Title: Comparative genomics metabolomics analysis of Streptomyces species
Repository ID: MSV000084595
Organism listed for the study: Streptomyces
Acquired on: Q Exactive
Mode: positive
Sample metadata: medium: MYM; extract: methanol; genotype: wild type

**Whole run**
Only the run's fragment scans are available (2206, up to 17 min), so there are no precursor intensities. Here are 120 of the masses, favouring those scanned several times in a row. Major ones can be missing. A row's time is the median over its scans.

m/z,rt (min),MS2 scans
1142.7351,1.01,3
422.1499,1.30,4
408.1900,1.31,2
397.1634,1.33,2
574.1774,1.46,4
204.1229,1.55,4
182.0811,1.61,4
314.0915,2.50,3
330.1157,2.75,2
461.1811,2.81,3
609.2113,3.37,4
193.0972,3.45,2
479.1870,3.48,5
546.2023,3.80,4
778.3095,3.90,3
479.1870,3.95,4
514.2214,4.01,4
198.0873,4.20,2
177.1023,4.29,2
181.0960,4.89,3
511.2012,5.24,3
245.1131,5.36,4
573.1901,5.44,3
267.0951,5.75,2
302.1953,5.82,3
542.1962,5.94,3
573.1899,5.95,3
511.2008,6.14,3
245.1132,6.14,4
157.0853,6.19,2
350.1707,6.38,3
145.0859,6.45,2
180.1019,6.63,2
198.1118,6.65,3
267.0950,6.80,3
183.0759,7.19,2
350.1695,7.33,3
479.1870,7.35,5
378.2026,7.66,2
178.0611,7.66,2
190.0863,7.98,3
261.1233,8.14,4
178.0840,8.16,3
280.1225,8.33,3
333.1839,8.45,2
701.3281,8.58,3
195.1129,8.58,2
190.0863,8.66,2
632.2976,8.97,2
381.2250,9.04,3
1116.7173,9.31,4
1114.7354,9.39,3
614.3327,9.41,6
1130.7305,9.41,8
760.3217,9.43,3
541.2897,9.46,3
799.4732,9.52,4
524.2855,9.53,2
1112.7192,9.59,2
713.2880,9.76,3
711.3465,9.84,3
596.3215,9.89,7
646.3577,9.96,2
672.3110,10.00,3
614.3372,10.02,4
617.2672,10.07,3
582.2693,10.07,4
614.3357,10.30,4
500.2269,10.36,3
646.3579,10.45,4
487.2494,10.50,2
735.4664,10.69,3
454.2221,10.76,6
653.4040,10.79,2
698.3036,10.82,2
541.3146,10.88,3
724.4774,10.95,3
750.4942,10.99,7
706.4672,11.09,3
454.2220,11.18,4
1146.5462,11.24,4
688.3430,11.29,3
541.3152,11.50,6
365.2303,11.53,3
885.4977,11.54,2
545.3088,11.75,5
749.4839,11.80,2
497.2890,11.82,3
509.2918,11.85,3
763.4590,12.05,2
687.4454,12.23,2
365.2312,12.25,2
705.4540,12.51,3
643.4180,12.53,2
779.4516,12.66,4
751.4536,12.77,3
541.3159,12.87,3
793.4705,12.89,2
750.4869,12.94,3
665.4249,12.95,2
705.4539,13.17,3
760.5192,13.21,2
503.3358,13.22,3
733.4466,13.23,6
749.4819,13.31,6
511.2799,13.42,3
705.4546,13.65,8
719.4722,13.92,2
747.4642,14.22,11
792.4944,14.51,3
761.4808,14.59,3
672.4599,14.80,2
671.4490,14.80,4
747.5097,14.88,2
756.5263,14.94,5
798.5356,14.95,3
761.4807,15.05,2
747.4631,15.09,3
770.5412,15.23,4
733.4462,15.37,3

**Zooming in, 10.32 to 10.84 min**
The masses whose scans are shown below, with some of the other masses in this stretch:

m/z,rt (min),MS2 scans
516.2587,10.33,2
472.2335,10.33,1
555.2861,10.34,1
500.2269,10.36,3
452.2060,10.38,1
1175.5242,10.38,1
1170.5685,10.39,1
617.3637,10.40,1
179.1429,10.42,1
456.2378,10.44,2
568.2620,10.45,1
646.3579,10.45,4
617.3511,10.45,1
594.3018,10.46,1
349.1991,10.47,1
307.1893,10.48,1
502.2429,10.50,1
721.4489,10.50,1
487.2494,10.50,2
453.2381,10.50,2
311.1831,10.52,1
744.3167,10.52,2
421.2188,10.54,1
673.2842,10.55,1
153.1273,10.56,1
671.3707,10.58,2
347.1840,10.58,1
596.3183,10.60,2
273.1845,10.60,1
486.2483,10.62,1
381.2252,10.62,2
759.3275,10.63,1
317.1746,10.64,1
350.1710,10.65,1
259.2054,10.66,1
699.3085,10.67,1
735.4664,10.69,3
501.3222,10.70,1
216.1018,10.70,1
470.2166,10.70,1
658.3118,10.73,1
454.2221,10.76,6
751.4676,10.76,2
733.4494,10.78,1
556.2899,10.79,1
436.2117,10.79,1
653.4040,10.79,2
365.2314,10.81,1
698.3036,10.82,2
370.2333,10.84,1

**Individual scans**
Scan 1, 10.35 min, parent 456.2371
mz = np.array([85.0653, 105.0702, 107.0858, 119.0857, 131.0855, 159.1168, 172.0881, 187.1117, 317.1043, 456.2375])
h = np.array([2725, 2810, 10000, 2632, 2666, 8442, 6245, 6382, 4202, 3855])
Composition C26H34NO6+; not identified further.
Peaks: 456.2375 = precursor | 187.1117 = C13H15O+ | 172.0881 = C12H12O+• | 159.1168 = C12H15+ | 131.0855 = C10H11+ | 119.0857 = C9H11+ | 107.0858 = C8H11+ | 105.0702 = C8H9+ | 85.0653 = C5H9O+

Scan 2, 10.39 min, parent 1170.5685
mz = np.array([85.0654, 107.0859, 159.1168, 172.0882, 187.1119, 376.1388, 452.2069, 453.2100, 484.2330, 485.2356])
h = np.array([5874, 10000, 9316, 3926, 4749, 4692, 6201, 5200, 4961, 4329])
Ion C58H84N5O20+, likely [2M+NH4]+ of C29H40N2O10; structure open. This ion alone may not settle the call.
Peaks: 484.2330 = C27H34NO7+ | 376.1388 = C19H22NO7+ | 187.1119 = C13H15O+ | 172.0882 = C12H12O+• | 159.1168 = C12H15+ | 107.0859 = C8H11+ | 85.0654 = C5H9O+

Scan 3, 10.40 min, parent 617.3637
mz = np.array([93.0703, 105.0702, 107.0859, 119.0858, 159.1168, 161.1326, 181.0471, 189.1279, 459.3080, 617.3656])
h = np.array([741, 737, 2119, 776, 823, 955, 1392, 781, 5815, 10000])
Small ions: 161.1326 C12H17+, 159.1168 C12H15+, 119.0858 C9H11+, 107.0859 C8H11+, 105.0702 C8H9+, 93.0703 C7H9+. Tentative formulas, best first: C30H53N2O11+, score 0.37.

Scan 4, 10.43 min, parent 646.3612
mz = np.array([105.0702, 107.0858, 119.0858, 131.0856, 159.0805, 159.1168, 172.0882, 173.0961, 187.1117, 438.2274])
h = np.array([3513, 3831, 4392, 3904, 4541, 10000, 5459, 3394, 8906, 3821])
Small ions: 159.1168 C12H15+, 131.0856 C10H11+, 119.0858 C9H11+, 107.0858 C8H11+, 105.0702 C8H9+.

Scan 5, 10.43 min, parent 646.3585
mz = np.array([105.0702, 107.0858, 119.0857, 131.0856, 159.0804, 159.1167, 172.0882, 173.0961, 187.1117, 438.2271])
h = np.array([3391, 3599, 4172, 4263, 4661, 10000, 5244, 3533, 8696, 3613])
Tentative formulas, best first: C35H52NO10+, score 0.71. The first would be C35H48O10 as [M+NH4]+. If C35H52NO10+: fragments: 438.2271 C26H32NO5+, 187.1117 C13H15O+, 173.0961 C12H13O+, 159.1167 C12H15+, 159.0804 C11H11O+, 131.0856 C10H11+, 119.0857 C9H11+, 107.0858 C8H11+, 105.0702 C8H9+.

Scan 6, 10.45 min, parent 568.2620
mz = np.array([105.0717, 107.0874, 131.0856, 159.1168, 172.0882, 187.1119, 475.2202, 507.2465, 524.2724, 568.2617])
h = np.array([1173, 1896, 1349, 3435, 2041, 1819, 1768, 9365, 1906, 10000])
Ion C28H39N3NaO8+, likely [M+Na]+ of C28H39N3O8; structure open.
Peaks: 568.2617 = precursor | 524.2724 = C27H39N3NaO6+ (loss of CO2) | 507.2465 = C27H36N2NaO6+ (loss of CH3NO2) | 475.2202 = C26H32N2NaO5+ (loss of C2H7NO3) | 187.1119 = C13H15O+ | 172.0882 = C12H12O+• | 159.1168 = C12H15+ | 131.0856 = C10H11+
Chance of each structure for C28H39N3O8 [M+Na]+: COC1C=CC=C(C)C(=O)NC2=CC(=O)C(N)=C(CC(C)CC(OC)C(O)C(C)C=C(C)C1OC(N)=O)C2=O: 0.15 | none of these: 0.85

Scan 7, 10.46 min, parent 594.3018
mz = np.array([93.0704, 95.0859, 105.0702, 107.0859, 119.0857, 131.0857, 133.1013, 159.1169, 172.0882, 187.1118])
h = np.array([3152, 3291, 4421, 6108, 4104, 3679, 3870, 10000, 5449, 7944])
Comes out with scan 2, and the two masses fit one molecule, C29H40N2O10, as [2M+NH4]+ there and [M+NH4]+ here. Without that clue: Small ions: 159.1169 C12H15+, 133.1013 C10H13+, 131.0857 C10H11+, 119.0857 C9H11+, 107.0859 C8H11+, 105.0702 C8H9+, 95.0859 C7H11+, 93.0704 C7H9+. Tentative formulas, best first: C29H44N3O10+, score 0.44.

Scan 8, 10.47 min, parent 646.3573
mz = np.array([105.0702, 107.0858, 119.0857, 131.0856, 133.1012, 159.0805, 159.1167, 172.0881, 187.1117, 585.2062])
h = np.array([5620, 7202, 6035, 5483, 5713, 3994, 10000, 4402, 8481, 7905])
Small ions: 159.1167 C12H15+, 133.1012 C10H13+, 131.0856 C10H11+, 119.0857 C9H11+, 107.0858 C8H11+, 105.0702 C8H9+.

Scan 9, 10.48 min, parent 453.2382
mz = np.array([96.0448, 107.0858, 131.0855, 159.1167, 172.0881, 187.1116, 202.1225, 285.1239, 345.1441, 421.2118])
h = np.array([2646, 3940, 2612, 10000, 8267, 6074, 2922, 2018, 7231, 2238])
Composition C26H33N2O5+; not identified further.
Peaks: 421.2118 = C25H29N2O4+ (loss of CH4O) | 345.1441 = C18H21N2O5+ | 285.1239 = C16H17N2O3+ | 202.1225 = C13H16NO+ | 187.1116 = C13H15O+ | 172.0881 = C12H12O+• | 159.1167 = C12H15+ | 131.0855 = C10H11+ | 107.0858 = C8H11+ | 96.0448 = C5H6NO+

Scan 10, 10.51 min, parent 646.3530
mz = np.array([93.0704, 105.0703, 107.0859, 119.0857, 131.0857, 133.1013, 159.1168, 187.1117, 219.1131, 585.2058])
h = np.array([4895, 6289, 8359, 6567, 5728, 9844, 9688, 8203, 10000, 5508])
Small ions: 159.1168 C12H15+, 133.1013 C10H13+, 131.0857 C10H11+, 119.0857 C9H11+, 107.0859 C8H11+, 105.0703 C8H9+, 93.0704 C7H9+.

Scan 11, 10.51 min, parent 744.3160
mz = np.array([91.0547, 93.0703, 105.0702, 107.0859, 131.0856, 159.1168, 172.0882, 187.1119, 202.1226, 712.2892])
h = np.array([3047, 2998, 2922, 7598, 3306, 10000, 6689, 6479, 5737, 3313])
Mass differences fit CH4O to 712.2892. Tentative formulas, best first: C45H46NO9+, score 0.51. The first would be C45H45NO9 as [M+H]+. If C45H46NO9+: peaks explained: 712.2892 C44H42NO8+, 202.1226 C13H16NO+, 187.1119 C13H15O+, 159.1168 C12H15+, 131.0856 C10H11+, 107.0859 C8H11+, 105.0702 C8H9+, 93.0703 C7H9+, 91.0547 C7H7+.

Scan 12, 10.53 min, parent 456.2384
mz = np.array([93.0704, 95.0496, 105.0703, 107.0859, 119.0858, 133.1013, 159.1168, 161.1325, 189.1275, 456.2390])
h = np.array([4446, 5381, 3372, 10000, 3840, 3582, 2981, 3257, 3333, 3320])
Composition C26H34NO6+; not identified further.
Peaks: 456.2390 = precursor | 189.1275 = C13H17O+ | 161.1325 = C12H17+ | 159.1168 = C12H15+ | 133.1013 = C10H13+ | 119.0858 = C9H11+ | 107.0859 = C8H11+ | 105.0703 = C8H9+ | 95.0496 = C6H7O+ | 93.0704 = C7H9+

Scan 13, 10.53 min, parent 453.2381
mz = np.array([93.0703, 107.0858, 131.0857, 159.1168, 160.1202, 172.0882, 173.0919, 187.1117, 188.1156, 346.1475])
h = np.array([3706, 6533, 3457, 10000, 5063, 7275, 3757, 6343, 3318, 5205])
Composition C26H33N2O5+; not identified further.
Peaks: 187.1117 = C13H15O+ | 173.0919 = C7H13N2O3+ | 172.0882 = C12H12O+• | 159.1168 = C12H15+ | 131.0857 = C10H11+ | 107.0858 = C8H11+ | 93.0703 = C7H9+

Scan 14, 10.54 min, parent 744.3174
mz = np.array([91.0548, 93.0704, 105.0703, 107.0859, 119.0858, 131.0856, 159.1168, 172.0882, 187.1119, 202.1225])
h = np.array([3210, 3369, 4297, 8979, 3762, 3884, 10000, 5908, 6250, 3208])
Small ions: 159.1168 C12H15+, 131.0856 C10H11+, 119.0858 C9H11+, 107.0859 C8H11+, 105.0703 C8H9+, 93.0704 C7H9+, 91.0548 C7H7+. Tentative formulas, best first: C45H46NO9+, score 0.21.

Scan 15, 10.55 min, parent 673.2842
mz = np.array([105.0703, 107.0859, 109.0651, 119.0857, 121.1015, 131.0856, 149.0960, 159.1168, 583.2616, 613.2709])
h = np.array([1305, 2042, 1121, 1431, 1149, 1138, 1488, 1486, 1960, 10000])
Small ions: 159.1168 C12H15+, 149.0960 C10H13O+, 131.0856 C10H11+, 121.1015 C9H13+, 119.0857 C9H11+, 109.0651 C7H9O+, 107.0859 C8H11+, 105.0703 C8H9+.

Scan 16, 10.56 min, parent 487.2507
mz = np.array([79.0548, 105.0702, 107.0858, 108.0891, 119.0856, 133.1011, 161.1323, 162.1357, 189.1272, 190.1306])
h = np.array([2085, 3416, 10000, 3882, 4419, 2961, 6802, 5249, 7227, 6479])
Small ions: 161.1323 C12H17+, 133.1011 C10H13+, 119.0856 C9H11+, 107.0858 C8H11+, 105.0702 C8H9+, 79.0548 C6H7+.

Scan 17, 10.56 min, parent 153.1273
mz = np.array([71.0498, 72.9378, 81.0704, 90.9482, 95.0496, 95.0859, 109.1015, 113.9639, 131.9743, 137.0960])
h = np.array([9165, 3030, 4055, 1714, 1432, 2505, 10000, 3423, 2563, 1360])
Composition C10H17O+; not identified further.
Peaks: 137.0960 = C9H13O+ (loss of CH4) | 109.1015 = C8H13+ (loss of C2H4O) | 95.0859 = C7H11+ (loss of C3H6O) | 95.0496 = C6H7O+ (loss of C4H10) | 81.0704 = C6H9+ (loss of C4H8O) | 71.0498 = C4H7O+ (loss of C6H10)

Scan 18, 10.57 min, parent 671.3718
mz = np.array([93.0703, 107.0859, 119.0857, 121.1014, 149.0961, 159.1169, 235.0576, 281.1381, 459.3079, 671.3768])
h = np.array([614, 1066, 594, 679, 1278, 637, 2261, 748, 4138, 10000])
Small ions: 159.1169 C12H15+, 149.0961 C10H13O+, 121.1014 C9H13+, 119.0857 C9H11+, 107.0859 C8H11+, 93.0703 C7H9+.

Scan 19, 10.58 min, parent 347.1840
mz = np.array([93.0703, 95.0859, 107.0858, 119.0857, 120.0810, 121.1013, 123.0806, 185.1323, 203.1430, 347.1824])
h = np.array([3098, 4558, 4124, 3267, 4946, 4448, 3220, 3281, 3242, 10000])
Mass differences fit C6H10O5 to 185.1323. Small ions: 123.0806 C8H11O+, 121.1013 C9H13+, 120.0810 C8H10N+, 119.0857 C9H11+, 107.0858 C8H11+, 95.0859 C7H11+, 93.0703 C7H9+.

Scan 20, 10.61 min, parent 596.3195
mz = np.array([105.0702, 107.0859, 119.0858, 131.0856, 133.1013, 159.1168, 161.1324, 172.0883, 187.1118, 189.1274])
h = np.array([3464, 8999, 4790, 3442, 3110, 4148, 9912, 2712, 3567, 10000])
Small ions: 161.1324 C12H17+, 159.1168 C12H15+, 133.1013 C10H13+, 131.0856 C10H11+, 119.0858 C9H11+, 107.0859 C8H11+, 105.0702 C8H9+. Tentative formulas, best first: C32H47NNaO8+, score 0.11.

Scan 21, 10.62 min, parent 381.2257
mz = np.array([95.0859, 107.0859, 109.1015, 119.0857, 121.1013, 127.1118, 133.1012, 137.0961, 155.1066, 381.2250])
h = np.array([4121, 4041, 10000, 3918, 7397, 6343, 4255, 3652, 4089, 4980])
Small ions: 155.1066 C9H15O2+, 137.0961 C9H13O+, 133.1012 C10H13+, 127.1118 C8H15O+, 121.1013 C9H13+, 119.0857 C9H11+, 109.1015 C8H13+, 107.0859 C8H11+, 95.0859 C7H11+. Tentative formulas, best first: C21H33O6+, score 0.22.

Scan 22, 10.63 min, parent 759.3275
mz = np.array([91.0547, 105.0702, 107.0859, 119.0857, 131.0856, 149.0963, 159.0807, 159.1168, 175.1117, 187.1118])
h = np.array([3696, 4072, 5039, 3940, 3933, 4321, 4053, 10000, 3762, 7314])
Small ions: 159.1168 C12H15+, 149.0963 C10H13O+, 131.0856 C10H11+, 119.0857 C9H11+, 107.0859 C8H11+, 105.0702 C8H9+, 91.0547 C7H7+. Tentative formulas, best first: C45H47N2O9+, score 0.23.

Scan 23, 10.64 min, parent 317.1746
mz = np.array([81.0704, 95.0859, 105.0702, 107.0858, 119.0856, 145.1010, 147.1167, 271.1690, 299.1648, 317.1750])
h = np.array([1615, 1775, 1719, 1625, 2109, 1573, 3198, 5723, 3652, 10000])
Composition C19H25O4+; not identified further.
Peaks: 317.1750 = precursor | 299.1648 = C19H23O3+ (loss of H2O) | 271.1690 = C18H23O2+ (loss of CH2O2) | 147.1167 = C11H15+ | 145.1010 = C11H13+ | 119.0856 = C9H11+ | 107.0858 = C8H11+ | 105.0702 = C8H9+ | 95.0859 = C7H11+ | 81.0704 = C6H9+

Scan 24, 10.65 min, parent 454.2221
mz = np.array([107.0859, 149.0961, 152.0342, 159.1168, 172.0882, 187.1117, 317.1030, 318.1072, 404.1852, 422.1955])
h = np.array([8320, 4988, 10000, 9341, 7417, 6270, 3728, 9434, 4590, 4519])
Composition C26H32NO6+; not identified further.
Peaks: 422.1955 = C25H28NO5+ (loss of CH4O) | 404.1852 = C25H26NO4+ | 317.1030 = C17H17O6+ | 187.1117 = C13H15O+ | 172.0882 = C12H12O+• | 159.1168 = C12H15+ | 152.0342 = C7H6NO3+ | 149.0961 = C10H13O+ | 107.0859 = C8H11+

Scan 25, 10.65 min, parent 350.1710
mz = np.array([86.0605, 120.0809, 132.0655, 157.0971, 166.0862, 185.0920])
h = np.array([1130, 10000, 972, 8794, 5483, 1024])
Ion C17H24N3O5+, likely [M+H]+ of C17H23N3O5; structure open. Class: Carboxylic acids and derivatives.
Peaks: 185.0920 = C8H13N2O3+ | 166.0862 = C9H12NO2+ | 157.0971 = C7H13N2O2+ | 132.0655 = C5H10NO3+ | 120.0809 = C8H10N+ | 86.0605 = C4H8NO+

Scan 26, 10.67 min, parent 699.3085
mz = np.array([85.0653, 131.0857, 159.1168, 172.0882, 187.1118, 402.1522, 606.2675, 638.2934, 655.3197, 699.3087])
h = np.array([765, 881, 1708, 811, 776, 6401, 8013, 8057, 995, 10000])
Mass differences fit CO2 to 655.3197. Small ions: 159.1168 C12H15+, 131.0857 C10H11+, 85.0653 C5H9O+.

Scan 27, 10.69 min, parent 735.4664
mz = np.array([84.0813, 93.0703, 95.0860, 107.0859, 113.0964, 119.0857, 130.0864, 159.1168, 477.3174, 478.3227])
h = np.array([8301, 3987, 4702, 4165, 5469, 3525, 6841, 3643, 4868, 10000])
Small ions: 159.1168 C12H15+, 130.0864 C6H12NO2+, 119.0857 C9H11+, 113.0964 C7H13O+, 107.0859 C8H11+, 95.0860 C7H11+, 93.0703 C7H9+, 84.0813 C5H10N+.

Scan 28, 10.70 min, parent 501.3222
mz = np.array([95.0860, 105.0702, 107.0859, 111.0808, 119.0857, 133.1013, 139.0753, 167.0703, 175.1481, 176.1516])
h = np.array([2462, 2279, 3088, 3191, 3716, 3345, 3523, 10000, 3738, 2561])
Small ions: 133.1013 C10H13+, 119.0857 C9H11+, 111.0808 C7H11O+, 107.0859 C8H11+, 105.0702 C8H9+, 95.0860 C7H11+.

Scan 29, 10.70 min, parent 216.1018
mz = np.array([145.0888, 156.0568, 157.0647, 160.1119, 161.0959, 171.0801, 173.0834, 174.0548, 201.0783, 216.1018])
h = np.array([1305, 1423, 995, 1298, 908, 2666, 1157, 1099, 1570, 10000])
Composition C13H14NO2+; not identified further.
Peaks: 216.1018 = precursor | 201.0783 = C12H11NO2+• | 174.0548 = C10H8NO2+ (loss of C3H6) | 173.0834 = C11H11NO+• | 171.0801 = C12H11O+ (loss of CH3NO) | 161.0959 = C11H13O+ (loss of C2HNO) | 160.1119 = C11H14N+ (loss of C2O2) | 157.0647 = C11H9O+ (loss of C2H5NO) | 156.0568 = C11H8O+• | 145.0888 = C10H11N+•

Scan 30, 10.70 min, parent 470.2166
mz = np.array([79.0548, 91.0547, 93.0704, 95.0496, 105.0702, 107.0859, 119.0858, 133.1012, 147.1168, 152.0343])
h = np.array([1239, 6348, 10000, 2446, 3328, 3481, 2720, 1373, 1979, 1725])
Tentative formulas, best first: C26H32NO7+, score 0.76. The first would be C26H31NO7 as [M+H]+. If C26H32NO7+: fragments: 152.0343 C7H6NO3+, 147.1168 C11H15+, 133.1012 C10H13+, 119.0858 C9H11+, 107.0859 C8H11+, 105.0702 C8H9+, 95.0496 C6H7O+, 93.0704 C7H9+, 91.0547 C7H7+, 79.0548 C6H7+. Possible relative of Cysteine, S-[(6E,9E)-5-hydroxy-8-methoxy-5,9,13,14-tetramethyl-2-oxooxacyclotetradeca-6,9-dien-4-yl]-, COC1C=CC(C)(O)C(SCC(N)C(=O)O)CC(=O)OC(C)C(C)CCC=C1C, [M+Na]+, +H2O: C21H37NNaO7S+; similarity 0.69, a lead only.

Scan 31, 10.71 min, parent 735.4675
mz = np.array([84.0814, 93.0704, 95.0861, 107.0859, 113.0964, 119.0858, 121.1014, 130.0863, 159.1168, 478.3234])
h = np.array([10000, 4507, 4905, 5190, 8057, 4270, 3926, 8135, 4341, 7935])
Small ions: 159.1168 C12H15+, 130.0863 C6H12NO2+, 121.1014 C9H13+, 119.0858 C9H11+, 113.0964 C7H13O+, 107.0859 C8H11+, 95.0861 C7H11+, 93.0704 C7H9+, 84.0814 C5H10N+.

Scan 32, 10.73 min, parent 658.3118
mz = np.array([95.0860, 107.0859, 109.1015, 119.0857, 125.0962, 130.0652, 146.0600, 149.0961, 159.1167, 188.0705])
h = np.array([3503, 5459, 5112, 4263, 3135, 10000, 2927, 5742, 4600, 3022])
Small ions: 159.1167 C12H15+, 149.0961 C10H13O+, 130.0652 C9H8N+, 125.0962 C8H13O+, 119.0857 C9H11+, 109.1015 C8H13+, 107.0859 C8H11+, 95.0860 C7H11+. Tentative formulas, best first: C37H44N3O8+, score 0.17.

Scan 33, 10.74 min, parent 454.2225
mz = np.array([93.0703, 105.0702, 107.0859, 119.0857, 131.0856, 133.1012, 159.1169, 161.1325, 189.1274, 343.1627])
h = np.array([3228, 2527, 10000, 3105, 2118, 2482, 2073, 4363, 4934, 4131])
Composition C26H32NO6+; not identified further. This scan alone may not settle the call.
Peaks: 189.1274 = C13H17O+ | 161.1325 = C12H17+ | 159.1169 = C12H15+ | 133.1012 = C10H13+ | 131.0856 = C10H11+ | 119.0857 = C9H11+ | 107.0859 = C8H11+ | 105.0702 = C8H9+ | 93.0703 = C7H9+

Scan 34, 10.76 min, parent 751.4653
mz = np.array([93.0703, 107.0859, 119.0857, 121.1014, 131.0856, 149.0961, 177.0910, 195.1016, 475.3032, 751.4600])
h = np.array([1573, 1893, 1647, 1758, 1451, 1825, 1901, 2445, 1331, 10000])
Small ions: 149.0961 C10H13O+, 131.0856 C10H11+, 121.1014 C9H13+, 119.0857 C9H11+, 107.0859 C8H11+, 93.0703 C7H9+. Tentative formulas, best first: C40H68N2O9P+, score 0.15.

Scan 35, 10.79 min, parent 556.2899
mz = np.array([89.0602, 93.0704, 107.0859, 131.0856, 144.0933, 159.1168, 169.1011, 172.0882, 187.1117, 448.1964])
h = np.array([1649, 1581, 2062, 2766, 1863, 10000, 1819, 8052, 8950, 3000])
Tentative formulas, best first: C31H42NO8+, score 0.85. If C31H42NO8+: assigned product ions: 448.1964 C23H30NO8+, 187.1117 C13H15O+, 169.1011 C13H13+, 159.1168 C12H15+, 131.0856 C10H11+, 107.0859 C8H11+, 93.0704 C7H9+.

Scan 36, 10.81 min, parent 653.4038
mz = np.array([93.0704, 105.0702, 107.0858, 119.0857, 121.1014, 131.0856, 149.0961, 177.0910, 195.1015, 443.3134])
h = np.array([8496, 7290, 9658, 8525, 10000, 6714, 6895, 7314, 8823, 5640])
Small ions: 149.0961 C10H13O+, 131.0856 C10H11+, 121.1014 C9H13+, 119.0857 C9H11+, 107.0858 C8H11+, 105.0702 C8H9+, 93.0704 C7H9+.

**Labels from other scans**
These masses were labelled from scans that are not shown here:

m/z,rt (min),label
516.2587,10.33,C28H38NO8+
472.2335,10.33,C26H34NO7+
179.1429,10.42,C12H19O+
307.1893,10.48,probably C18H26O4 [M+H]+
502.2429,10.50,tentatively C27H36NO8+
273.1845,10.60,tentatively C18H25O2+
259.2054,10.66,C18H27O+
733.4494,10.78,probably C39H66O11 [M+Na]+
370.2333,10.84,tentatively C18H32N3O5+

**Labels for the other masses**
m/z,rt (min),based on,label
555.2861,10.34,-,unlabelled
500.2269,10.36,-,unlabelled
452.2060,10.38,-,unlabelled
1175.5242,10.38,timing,probably [2M+Na]+ of the molecule that gives 1170.5685 (C29H40N2O10)
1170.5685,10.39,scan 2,probably C29H40N2O10 [2M+NH4]+
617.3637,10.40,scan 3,unlabelled
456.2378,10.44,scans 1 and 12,C26H34NO6+
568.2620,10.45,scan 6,probably C28H39N3O8 [M+Na]+
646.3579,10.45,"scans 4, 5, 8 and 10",unlabelled
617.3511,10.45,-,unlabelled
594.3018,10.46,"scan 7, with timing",probably [M+NH4]+ of the molecule that gives 1170.5685 (C29H40N2O10)
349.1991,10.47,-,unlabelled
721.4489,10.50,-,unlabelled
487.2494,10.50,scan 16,unlabelled
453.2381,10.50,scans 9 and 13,C26H33N2O5+
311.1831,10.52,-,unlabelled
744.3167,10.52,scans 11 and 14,unlabelled
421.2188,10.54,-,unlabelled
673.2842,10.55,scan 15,unlabelled
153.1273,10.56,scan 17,C10H17O+
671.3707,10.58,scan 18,unlabelled
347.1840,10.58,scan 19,unlabelled
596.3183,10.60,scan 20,unlabelled
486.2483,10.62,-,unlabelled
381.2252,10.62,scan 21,unlabelled
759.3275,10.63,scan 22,unlabelled
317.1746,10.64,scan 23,C19H25O4+
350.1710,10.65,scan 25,probably C17H23N3O5 [M+H]+
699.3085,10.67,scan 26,unlabelled
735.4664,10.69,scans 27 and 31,unlabelled
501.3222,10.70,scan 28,unlabelled
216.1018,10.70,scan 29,C13H14NO2+
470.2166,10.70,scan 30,unlabelled
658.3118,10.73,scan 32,unlabelled
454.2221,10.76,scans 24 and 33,C26H32NO6+
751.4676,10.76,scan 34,unlabelled
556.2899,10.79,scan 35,unlabelled
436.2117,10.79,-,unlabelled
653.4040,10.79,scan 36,unlabelled
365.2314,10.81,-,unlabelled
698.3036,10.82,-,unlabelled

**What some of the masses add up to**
- At 10.39 min, 3 masses probably come from one molecule, C29H40N2O10: 1170.5685 [2M+NH4]+, 594.3018 [M+NH4]+ and 1175.5242 [2M+Na]+.